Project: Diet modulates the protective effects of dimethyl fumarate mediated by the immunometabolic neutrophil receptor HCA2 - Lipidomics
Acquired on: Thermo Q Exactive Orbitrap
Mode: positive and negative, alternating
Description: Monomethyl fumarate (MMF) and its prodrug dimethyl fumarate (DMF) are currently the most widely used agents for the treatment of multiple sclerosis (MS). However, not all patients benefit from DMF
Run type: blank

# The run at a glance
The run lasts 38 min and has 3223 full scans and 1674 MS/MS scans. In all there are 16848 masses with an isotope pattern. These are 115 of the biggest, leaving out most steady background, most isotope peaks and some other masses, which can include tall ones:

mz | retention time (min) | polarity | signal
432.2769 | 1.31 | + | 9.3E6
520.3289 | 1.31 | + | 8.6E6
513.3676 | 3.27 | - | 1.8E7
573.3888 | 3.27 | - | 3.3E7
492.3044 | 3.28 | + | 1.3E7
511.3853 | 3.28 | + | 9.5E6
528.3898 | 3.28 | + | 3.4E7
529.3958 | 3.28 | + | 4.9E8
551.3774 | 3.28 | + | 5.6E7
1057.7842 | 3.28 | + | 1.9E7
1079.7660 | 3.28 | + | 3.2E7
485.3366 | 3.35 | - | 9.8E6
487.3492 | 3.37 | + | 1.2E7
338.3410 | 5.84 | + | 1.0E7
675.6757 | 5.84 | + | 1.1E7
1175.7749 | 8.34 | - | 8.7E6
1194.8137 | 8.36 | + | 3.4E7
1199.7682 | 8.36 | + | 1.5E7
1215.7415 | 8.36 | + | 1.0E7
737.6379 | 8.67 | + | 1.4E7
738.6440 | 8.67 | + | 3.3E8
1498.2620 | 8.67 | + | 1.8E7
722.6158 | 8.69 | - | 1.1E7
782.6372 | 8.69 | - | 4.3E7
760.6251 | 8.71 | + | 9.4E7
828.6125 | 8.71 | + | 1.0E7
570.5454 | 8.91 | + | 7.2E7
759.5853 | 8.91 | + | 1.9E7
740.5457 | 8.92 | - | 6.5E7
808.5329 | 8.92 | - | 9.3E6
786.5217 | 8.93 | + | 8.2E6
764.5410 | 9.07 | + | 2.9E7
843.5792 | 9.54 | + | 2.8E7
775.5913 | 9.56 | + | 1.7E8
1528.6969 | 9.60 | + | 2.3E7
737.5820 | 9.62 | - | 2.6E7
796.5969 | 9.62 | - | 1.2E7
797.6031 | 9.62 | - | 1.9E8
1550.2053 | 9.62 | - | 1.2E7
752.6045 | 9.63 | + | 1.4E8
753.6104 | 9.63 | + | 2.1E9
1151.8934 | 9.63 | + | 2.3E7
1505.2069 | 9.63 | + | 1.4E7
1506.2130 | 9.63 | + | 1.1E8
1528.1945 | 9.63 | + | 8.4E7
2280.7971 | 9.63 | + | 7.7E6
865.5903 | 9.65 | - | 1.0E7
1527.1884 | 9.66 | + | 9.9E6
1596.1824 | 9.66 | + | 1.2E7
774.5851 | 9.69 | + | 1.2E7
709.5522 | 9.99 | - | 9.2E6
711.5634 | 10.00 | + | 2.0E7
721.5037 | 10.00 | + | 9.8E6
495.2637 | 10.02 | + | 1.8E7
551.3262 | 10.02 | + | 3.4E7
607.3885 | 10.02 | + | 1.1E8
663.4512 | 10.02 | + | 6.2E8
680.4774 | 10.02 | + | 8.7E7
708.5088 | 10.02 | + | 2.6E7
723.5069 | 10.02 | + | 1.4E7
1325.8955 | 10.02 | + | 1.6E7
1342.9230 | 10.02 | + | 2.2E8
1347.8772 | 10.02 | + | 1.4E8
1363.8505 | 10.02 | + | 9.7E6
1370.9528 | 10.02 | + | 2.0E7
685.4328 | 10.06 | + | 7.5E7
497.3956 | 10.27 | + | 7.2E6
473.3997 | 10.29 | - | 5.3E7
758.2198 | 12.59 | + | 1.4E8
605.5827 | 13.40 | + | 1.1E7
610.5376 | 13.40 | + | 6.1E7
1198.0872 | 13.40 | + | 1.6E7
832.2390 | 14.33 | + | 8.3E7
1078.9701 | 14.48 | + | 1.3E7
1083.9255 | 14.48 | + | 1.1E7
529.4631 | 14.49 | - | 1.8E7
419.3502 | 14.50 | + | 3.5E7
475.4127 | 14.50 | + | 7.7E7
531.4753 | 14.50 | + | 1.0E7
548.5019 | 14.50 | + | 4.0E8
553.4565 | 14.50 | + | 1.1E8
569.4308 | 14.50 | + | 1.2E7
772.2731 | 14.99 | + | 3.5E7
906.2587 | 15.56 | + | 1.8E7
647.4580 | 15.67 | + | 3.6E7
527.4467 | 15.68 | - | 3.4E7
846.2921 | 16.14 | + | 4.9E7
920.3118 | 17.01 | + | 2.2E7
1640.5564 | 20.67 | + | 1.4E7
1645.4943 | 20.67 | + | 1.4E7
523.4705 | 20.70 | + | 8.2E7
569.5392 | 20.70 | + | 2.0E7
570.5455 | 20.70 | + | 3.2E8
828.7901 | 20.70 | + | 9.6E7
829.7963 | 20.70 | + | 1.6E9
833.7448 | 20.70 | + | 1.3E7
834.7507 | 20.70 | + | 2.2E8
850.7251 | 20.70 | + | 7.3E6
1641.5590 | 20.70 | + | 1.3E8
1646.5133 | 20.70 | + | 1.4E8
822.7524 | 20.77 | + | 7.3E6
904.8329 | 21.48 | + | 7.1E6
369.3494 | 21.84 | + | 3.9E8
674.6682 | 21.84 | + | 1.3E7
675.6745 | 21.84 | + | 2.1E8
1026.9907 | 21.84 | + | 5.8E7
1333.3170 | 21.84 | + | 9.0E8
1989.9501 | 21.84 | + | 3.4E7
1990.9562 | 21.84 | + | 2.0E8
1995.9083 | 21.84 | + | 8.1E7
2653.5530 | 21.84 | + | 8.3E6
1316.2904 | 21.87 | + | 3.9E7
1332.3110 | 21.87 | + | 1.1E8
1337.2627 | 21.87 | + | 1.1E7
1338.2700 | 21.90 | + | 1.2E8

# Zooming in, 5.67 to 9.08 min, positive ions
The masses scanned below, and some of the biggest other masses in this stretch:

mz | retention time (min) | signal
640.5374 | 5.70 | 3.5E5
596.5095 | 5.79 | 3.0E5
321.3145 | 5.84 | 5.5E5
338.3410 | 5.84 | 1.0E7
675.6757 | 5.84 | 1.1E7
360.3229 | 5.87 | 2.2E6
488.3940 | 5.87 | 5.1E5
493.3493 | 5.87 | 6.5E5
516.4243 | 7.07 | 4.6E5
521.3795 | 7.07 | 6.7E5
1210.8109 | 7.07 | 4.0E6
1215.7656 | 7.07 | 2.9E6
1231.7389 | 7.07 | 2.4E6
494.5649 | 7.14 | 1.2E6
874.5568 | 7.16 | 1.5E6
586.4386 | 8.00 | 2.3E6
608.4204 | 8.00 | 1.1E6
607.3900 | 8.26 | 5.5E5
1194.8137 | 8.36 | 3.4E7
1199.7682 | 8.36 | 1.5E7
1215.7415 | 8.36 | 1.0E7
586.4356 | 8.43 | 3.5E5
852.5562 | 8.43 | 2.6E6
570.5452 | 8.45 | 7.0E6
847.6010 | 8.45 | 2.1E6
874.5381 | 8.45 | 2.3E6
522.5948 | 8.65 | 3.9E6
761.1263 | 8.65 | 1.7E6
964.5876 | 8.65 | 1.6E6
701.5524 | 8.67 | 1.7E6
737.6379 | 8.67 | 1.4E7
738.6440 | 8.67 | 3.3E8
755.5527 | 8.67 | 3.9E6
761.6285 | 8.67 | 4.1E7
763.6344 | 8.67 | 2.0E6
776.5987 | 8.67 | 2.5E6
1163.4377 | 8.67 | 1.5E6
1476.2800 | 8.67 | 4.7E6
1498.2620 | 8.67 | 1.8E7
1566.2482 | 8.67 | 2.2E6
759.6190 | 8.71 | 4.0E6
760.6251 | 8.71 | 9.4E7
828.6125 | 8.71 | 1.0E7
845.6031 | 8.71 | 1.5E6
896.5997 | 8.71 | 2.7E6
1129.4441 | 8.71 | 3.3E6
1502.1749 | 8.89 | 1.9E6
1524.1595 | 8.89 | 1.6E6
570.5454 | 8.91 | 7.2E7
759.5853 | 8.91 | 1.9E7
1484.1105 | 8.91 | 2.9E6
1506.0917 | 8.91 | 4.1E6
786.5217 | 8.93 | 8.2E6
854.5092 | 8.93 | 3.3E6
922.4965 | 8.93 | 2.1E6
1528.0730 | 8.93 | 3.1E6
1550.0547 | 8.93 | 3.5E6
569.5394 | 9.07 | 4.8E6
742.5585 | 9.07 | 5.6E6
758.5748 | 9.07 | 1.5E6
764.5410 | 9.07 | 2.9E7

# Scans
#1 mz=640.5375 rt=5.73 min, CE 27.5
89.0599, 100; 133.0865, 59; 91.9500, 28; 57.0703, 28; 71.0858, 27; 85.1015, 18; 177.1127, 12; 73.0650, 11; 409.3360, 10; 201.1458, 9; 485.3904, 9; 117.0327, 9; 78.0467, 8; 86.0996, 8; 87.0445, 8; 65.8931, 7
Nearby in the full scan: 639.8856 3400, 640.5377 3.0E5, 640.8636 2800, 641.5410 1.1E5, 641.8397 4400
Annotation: [M+NH4]+ of C34H70O9; a weak lead is CCCCCCCCCCCCCCCCCCOCCOCCOCCOCCOCCOCCOCCOCCO or something close to it. (p = 0.59). Likely class: Organooxygen compounds.
Annotated peaks: m/z 57.0703 C4H9+; m/z 71.0858 C5H11+; m/z 73.0650 C4H9O+; m/z 85.1015 C6H13+; m/z 87.0445 C4H7O2+; m/z 117.0327 C8H5O+

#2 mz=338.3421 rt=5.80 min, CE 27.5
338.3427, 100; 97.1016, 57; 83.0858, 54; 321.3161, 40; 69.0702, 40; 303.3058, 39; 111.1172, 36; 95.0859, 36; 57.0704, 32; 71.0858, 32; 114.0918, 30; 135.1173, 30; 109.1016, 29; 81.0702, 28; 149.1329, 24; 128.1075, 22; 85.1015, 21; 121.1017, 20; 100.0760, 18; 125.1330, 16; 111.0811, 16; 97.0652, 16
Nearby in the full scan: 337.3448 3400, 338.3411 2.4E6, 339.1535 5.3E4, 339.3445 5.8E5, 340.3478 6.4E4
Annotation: Likely formula C22H43NO ([M+H]+, ion C22H44NO+). (p = 0.96). Likely class: Fatty Acyls.
Annotated peaks: m/z 57.0704 C4H9+; m/z 69.0702 C5H9+; m/z 71.0858 C5H11+; m/z 81.0702 C6H9+; m/z 83.0858 C6H11+; m/z 85.1015 C6H13+; m/z 95.0859 C7H11+; m/z 97.0652 C6H9O+; m/z 97.1016 C7H13+; m/z 100.0760 C5H10NO+; m/z 109.1016 C8H13+; m/z 111.0811 C7H11O+; m/z 111.1172 C8H15+; m/z 114.0918 C6H12NO+; m/z 121.1017 C9H13+; m/z 125.1330 C9H17+; m/z 128.1075 C7H14NO+; m/z 135.1173 C10H15+; m/z 149.1329 C11H17+; m/z 303.3058 C22H39+ (loss of H2O + NH3); m/z 321.3161 C22H41O+ (loss of NH3); m/z 338.3427 precursor

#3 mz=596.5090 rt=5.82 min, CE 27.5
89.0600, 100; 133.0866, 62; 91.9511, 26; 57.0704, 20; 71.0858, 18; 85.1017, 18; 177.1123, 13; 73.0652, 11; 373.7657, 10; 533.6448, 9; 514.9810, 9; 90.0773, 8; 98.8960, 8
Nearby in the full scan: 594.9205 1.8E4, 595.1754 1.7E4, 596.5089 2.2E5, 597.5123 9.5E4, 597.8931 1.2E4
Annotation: Likely formula C32H66O8 ([M+NH4]+, ion C32H70NO8+). (p = 0.82). Likely class: Organooxygen compounds.
Annotated peaks: m/z 57.0704 C4H9+; m/z 71.0858 C5H11+; m/z 73.0652 C4H9O+; m/z 85.1017 C6H13+
Ranked candidates for C32H66O8 [M+NH4]+: CCCCCCCCCCCCCCCCCCOCCOCCOCCOCCOCCOCCOCCO, p=0.49; not listed, p=0.51

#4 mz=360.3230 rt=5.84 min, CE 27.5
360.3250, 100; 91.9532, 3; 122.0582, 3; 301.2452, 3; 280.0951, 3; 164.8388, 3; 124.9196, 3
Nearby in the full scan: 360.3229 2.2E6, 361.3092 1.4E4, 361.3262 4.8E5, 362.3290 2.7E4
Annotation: Elutes with scan 2, and together they fit one molecule, C22H43NO, as [M+H]+ there and [M+Na]+ here. The ion is then C22H43NNaO+.

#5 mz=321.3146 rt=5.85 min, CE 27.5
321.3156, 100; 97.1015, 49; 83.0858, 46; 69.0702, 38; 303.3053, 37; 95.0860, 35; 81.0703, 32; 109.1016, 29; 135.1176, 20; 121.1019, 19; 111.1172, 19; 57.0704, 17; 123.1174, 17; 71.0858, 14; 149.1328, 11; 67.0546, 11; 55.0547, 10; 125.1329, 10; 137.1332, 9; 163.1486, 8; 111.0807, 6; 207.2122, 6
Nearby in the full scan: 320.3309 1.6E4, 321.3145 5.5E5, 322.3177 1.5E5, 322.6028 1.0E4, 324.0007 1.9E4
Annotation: Appears at about the same time as scan 2, and the two masses fit one molecule, C22H43NO, as [M+H]+ there and [M+H-NH3]+ here. So this ion is probably C22H41O+.
Annotated peaks: m/z 55.0547 C4H7+; m/z 57.0704 C4H9+; m/z 67.0546 C5H7+; m/z 69.0702 C5H9+; m/z 71.0858 C5H11+; m/z 81.0703 C6H9+; m/z 83.0858 C6H11+; m/z 95.0860 C7H11+; m/z 97.1015 C7H13+; m/z 109.1016 C8H13+; m/z 111.0807 C7H11O+; m/z 111.1172 C8H15+; m/z 121.1019 C9H13+; m/z 123.1174 C9H15+; m/z 125.1329 C9H17+; m/z 135.1176 C10H15+; m/z 137.1332 C10H17+; m/z 149.1328 C11H17+; m/z 163.1486 C12H19+; m/z 207.2122 C15H27+; m/z 303.3053 C22H39+ (loss of H2O); m/z 321.3156 precursor

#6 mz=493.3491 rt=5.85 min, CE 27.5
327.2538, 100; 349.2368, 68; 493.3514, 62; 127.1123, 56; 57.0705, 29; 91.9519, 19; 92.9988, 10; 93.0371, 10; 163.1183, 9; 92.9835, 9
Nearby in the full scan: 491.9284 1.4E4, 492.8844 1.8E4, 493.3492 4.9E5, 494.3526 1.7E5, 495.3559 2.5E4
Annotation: Tentative composition C27H50NaO6+.
Annotated peaks: m/z 57.0705 C4H9+; m/z 127.1123 C8H15O+; m/z 349.2368 C19H34NaO4+; m/z 493.3514 precursor

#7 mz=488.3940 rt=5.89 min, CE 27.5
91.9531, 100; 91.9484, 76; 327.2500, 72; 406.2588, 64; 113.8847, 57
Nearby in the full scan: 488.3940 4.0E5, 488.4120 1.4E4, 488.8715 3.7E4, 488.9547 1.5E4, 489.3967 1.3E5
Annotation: Tentative composition C27H54NO6+. Some main peaks are unassigned, so the spectrum may be mixed.

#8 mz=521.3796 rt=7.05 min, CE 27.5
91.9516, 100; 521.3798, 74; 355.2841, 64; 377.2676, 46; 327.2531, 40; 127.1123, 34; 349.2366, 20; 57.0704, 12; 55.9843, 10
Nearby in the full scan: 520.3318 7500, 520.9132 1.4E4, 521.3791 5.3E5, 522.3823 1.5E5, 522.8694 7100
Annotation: The ion is C29H54NaO6+. (p = 1.00). Likely class: Glycerolipids.
Annotated peaks: m/z 57.0704 C4H9+; m/z 127.1123 C8H15O+; m/z 349.2366 C19H34NaO4+; m/z 377.2676 C21H38NaO4+; m/z 521.3798 precursor

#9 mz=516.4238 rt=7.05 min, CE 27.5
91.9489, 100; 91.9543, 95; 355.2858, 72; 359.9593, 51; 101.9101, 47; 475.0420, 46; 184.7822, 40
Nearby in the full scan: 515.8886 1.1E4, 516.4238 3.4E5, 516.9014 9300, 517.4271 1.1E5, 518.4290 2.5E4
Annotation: The ion is C29H58NO6+. This ion alone may not settle the call. Some main peaks are unassigned, so the spectrum may be mixed.

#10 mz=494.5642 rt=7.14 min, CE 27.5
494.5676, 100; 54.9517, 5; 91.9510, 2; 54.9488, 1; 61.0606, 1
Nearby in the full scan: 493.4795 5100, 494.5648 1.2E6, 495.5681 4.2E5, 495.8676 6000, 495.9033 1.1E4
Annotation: Likely inorganic or metal-containing ion. This scan alone may not settle the call. (p = 0.78)

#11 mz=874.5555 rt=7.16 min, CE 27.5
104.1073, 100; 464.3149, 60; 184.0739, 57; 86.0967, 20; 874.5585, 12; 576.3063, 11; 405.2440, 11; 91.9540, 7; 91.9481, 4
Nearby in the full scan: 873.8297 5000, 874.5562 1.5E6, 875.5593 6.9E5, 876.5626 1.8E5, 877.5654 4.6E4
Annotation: No formula scored well. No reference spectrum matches.

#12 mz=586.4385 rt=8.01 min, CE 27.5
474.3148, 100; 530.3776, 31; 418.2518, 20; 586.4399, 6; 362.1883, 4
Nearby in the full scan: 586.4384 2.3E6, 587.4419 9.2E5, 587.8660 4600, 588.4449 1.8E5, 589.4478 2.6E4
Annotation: Likely formula C36H60NO3P ([M+H]+, ion C36H61NO3P+). (p = 0.77). Likely class: Benzene and substituted derivatives. This scan alone may not settle the call.
Annotated peaks: m/z 362.1883 C20H29NO3P+; m/z 418.2518 C24H37NO3P+; m/z 474.3148 C28H45NO3P+; m/z 530.3776 C32H53NO3P+ (loss of C4H8); m/z 586.4399 precursor
Ranked candidates for C36H60NO3P [M+H]+: CCCCN(CCCC)P(=O)(Oc1ccc(C(C)(C)C)cc1C(C)(C)C)Oc1ccc(C(C)(C)C)cc1C(C)(C)C (in silico), p=0.09; CC(C)(C)c1cc(C(C)(C)C)c(OP(N)(=O)Oc2c(C(C)(C)C)cc(C(C)(C)C)cc2C(C)(C)C)c(C(C)(C)C)c1 (in silico), p=0.03; not listed, p=0.88

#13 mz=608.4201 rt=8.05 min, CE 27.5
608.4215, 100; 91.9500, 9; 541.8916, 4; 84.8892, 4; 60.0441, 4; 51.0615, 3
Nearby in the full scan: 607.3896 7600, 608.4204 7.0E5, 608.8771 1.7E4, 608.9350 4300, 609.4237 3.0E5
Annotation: Comes out with scan 12, and together they fit one molecule, C36H60NO3P, as [M+H]+ there and [M+Na]+ here. The ion is then C36H60NNaO3P+.

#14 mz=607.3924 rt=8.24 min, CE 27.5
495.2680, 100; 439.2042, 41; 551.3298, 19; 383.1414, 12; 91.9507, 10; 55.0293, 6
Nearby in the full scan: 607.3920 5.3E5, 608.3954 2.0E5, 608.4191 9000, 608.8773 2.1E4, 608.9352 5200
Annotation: Likely formula C38H55O4P ([M+H]+, ion C38H56O4P+). (p = 0.88). Likely class: Organic phosphoric acids and derivatives.
Annotated peaks: m/z 383.1414 C22H24O4P+; m/z 439.2042 C26H32O4P+; m/z 495.2680 C30H40O4P+; m/z 551.3298 C34H48O4P+ (loss of C4H8)
Ranked candidates for C38H55O4P [M+H]+: CC(C)(C)c1ccc(OP(=O)(Oc2ccc(C(C)(C)C)cc2C(C)(C)C)Oc2ccc(C(C)(C)C)cc2C(C)(C)C)cc1 (in silico), p=0.16; (2-tert-butylphenyl) bis(2,4-ditert-butylphenyl) phosphate, CC(C)(C)c1ccc(OP(=O)(Oc2ccccc2C(C)(C)C)Oc2ccc(C(C)(C)C)cc2C(C)(C)C)c(C(C)(C)C)c1, p=0.04; not listed, p=0.80

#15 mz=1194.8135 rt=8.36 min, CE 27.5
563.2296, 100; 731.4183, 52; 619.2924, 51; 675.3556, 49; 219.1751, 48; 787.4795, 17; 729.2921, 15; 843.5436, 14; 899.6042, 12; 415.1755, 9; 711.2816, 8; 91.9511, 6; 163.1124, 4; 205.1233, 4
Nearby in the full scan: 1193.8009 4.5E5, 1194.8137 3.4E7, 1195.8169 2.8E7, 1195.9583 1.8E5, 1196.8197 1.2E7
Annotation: Tentative composition C73H112NO12+. (p = 0.35).
Annotated peaks: m/z 163.1124 C11H15O+; m/z 205.1233 C13H17O2+; m/z 219.1751 C15H23O+; m/z 415.1755 C23H27O7+; m/z 675.3556 C40H51O9+; m/z 729.2921 C41H45O12+; m/z 731.4183 C44H59O9+; m/z 787.4795 C48H67O9+; m/z 843.5436 C52H75O9+; m/z 899.6042 C56H83O9+

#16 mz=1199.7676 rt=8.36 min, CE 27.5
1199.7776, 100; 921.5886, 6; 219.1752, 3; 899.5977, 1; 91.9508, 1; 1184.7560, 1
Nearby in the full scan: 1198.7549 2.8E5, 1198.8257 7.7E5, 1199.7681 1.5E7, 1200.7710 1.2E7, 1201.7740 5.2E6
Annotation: Comes out with scan 15, and the two masses fit one molecule, C73H108O12, as [M+NH4]+ there and [M+Na]+ here. [M+Na]+ of C73H108O12, probably Antioxidant 1010, CC(C)(C)c1cc(CCC(=O)OCC(COC(=O)CCc2cc(C(C)(C)C)c(O)c(C(C)(C)C)c2)(COC(=O)CCc2cc(C(C)(C)C)c(O)c(C(C)(C)C)c2)COC(=O)CCc2cc(C(C)(C)C)c(O)c(C(C)(C)C)c2)cc(C(C)(C)C)c1O. (p = 0.82).
Annotated peaks: m/z 219.1752 C15H23O+ (*Cc1cc(C(C)(C)C)c(O)c(C(C)(C)C)c1); m/z 1199.7776 precursor

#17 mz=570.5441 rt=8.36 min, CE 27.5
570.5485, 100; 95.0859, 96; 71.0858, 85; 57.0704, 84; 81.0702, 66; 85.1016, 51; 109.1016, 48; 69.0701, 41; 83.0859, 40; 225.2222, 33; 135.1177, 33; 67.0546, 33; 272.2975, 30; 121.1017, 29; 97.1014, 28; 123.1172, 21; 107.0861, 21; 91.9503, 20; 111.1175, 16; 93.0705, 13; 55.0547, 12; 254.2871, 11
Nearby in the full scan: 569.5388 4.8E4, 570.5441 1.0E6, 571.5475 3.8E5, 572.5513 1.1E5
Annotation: Ranked ion formulas (unconfirmed): C35H72NO4+ 0.85. Under C35H72NO4+: fragment formulas: 272.2975 C17H38NO+, 254.2871 C17H36N+, 225.2222 C15H29O+, 135.1177 C10H15+, 123.1172 C9H15+, 121.1017 C9H13+, 111.1175 C8H15+, 109.1016 C8H13+, 107.0861 C8H11+, 97.1014 C7H13+, 95.0859 C7H11+, 93.0705 C7H9+, 85.1016 C6H13+, 83.0859 C6H11+, 81.0702 C6H9+, 71.0858 C5H11+, 69.0701 C5H9+, 67.0546 C5H7+, 57.0704 C4H9+, 55.0547 C4H7+. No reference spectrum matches.

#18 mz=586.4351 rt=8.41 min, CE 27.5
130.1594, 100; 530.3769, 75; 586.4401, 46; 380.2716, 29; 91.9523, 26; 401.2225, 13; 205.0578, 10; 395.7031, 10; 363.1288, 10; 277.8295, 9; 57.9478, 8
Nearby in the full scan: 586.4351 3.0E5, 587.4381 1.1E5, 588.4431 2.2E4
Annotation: Precursor loses C4H8 to 530.3769. No formula scored well. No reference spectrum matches.

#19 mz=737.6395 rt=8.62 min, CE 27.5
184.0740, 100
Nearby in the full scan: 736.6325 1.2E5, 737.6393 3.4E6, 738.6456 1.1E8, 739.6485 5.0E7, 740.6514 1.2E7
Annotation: A weak lead: SM 35:0;O2, C40H83N2O6P, [M+NH4]+. What was isolated is the M+1 isotope of that ion. (p = 0.61)

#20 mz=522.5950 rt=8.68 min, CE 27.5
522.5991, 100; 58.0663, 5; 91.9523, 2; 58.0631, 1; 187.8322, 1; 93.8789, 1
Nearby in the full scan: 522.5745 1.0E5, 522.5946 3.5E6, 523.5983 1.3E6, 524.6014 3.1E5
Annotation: Tentative composition C36H76N+. (p = 0.54).
Annotated peaks: m/z 58.0663 C3H8N+; m/z 522.5991 precursor

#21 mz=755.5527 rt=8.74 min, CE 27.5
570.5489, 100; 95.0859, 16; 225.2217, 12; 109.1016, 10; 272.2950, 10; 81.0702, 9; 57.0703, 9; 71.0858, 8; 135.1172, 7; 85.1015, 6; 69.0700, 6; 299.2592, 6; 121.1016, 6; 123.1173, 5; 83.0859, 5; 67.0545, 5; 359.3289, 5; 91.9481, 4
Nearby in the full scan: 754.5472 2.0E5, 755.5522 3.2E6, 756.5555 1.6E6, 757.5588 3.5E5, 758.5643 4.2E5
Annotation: No formula scored well. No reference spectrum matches.

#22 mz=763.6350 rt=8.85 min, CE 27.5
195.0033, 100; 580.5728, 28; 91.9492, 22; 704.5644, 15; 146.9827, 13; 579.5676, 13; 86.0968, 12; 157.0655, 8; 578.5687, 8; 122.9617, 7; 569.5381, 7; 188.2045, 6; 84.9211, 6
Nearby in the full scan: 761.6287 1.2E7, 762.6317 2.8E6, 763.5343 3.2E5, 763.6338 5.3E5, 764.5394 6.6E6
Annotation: Precursor loses C3H9N to 704.5644. No formula scored well. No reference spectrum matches.

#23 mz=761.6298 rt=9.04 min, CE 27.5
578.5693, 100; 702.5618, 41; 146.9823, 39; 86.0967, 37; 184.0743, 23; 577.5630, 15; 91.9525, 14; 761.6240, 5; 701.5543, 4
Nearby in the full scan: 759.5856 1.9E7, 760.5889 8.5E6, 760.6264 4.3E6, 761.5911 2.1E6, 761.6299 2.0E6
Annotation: Precursor loses C3H9N to 702.5618. No formula scored well. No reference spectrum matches. The spectrum may be mixed.

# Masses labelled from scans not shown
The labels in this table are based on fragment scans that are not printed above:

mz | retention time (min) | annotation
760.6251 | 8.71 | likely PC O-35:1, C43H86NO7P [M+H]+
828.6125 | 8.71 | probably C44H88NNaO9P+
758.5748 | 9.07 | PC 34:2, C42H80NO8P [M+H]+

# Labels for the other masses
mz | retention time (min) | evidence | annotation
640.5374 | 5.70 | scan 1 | tentatively CCCCCCCCCCCCCCCCCCOCCOCCOCCOCCOCCOCCOCCOCCO or an isomer, C34H70O9 [M+NH4]+, usually a lab contaminant
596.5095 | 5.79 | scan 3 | probably C32H66O8 [M+NH4]+
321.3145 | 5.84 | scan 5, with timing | probably [M+H-NH3]+ of the molecule that gives 338.3410 (C22H43NO)
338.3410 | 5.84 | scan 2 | probably C22H43NO [M+H]+
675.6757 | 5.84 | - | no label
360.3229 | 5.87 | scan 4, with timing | probably [M+Na]+ of the molecule that gives 338.3410 (C22H43NO)
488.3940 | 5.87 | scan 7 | tentatively C27H54NO6+ (the spectrum may be mixed)
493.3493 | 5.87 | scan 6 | tentatively C27H50NaO6+
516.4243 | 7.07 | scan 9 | probably C29H58NO6+ (the spectrum may be mixed)
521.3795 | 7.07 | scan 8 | C29H54NaO6+
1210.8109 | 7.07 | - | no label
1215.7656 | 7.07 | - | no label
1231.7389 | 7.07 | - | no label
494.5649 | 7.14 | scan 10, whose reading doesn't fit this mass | no label
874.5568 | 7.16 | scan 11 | no label
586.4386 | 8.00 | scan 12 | probably C36H60NO3P [M+H]+
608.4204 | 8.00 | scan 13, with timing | probably [M+Na]+ of the molecule that gives 586.4386 (C36H60NO3P)
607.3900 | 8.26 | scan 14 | probably C38H55O4P [M+H]+
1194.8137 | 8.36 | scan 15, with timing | probably [M+NH4]+ of the molecule that gives 1199.7682 (likely Antioxidant 1010), usually a lab contaminant
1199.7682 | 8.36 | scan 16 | likely Antioxidant 1010, C73H108O12 [M+Na]+, usually a lab contaminant
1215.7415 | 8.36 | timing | probably [M+K]+ of the molecule that gives 1199.7682 (likely Antioxidant 1010), usually a lab contaminant
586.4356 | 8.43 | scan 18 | no label
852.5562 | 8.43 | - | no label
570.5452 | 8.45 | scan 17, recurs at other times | no label (perhaps background, or a peak's tail)
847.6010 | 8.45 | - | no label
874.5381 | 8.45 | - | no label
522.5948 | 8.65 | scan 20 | tentatively C36H76N+
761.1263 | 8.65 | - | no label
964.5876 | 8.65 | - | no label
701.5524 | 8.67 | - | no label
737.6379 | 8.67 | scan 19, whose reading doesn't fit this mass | no label
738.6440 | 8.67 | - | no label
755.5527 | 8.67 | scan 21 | no label
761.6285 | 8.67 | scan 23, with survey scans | probably an isotope peak of 760.6251
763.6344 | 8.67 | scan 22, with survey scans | probably an isotope peak of 760.6251
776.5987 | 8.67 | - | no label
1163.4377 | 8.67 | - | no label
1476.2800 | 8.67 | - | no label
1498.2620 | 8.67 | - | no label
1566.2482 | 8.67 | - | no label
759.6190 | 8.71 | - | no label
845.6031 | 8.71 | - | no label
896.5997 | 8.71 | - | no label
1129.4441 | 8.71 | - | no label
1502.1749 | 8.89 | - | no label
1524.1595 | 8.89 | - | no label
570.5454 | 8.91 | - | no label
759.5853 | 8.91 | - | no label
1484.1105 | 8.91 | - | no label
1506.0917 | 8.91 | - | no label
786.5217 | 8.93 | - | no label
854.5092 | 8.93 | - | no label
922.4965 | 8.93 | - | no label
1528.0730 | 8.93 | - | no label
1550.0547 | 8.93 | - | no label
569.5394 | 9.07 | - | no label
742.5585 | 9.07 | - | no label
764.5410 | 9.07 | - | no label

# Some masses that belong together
- At 5.84 min, 3 masses probably come from one molecule, C22H43NO: 338.3410 [M+H]+, 360.3229 [M+Na]+ and 321.3145 [M+H-NH3]+.
- At 8.00 min, 2 masses probably come from one molecule, C36H60NO3P: 586.4386 [M+H]+ and 608.4204 [M+Na]+.
- At 8.36 min, 3 masses probably come from one molecule, likely Antioxidant 1010 (C73H108O12), usually a lab contaminant: 1199.7682 [M+Na]+, 1194.8137 [M+NH4]+ and 1215.7415 [M+K]+.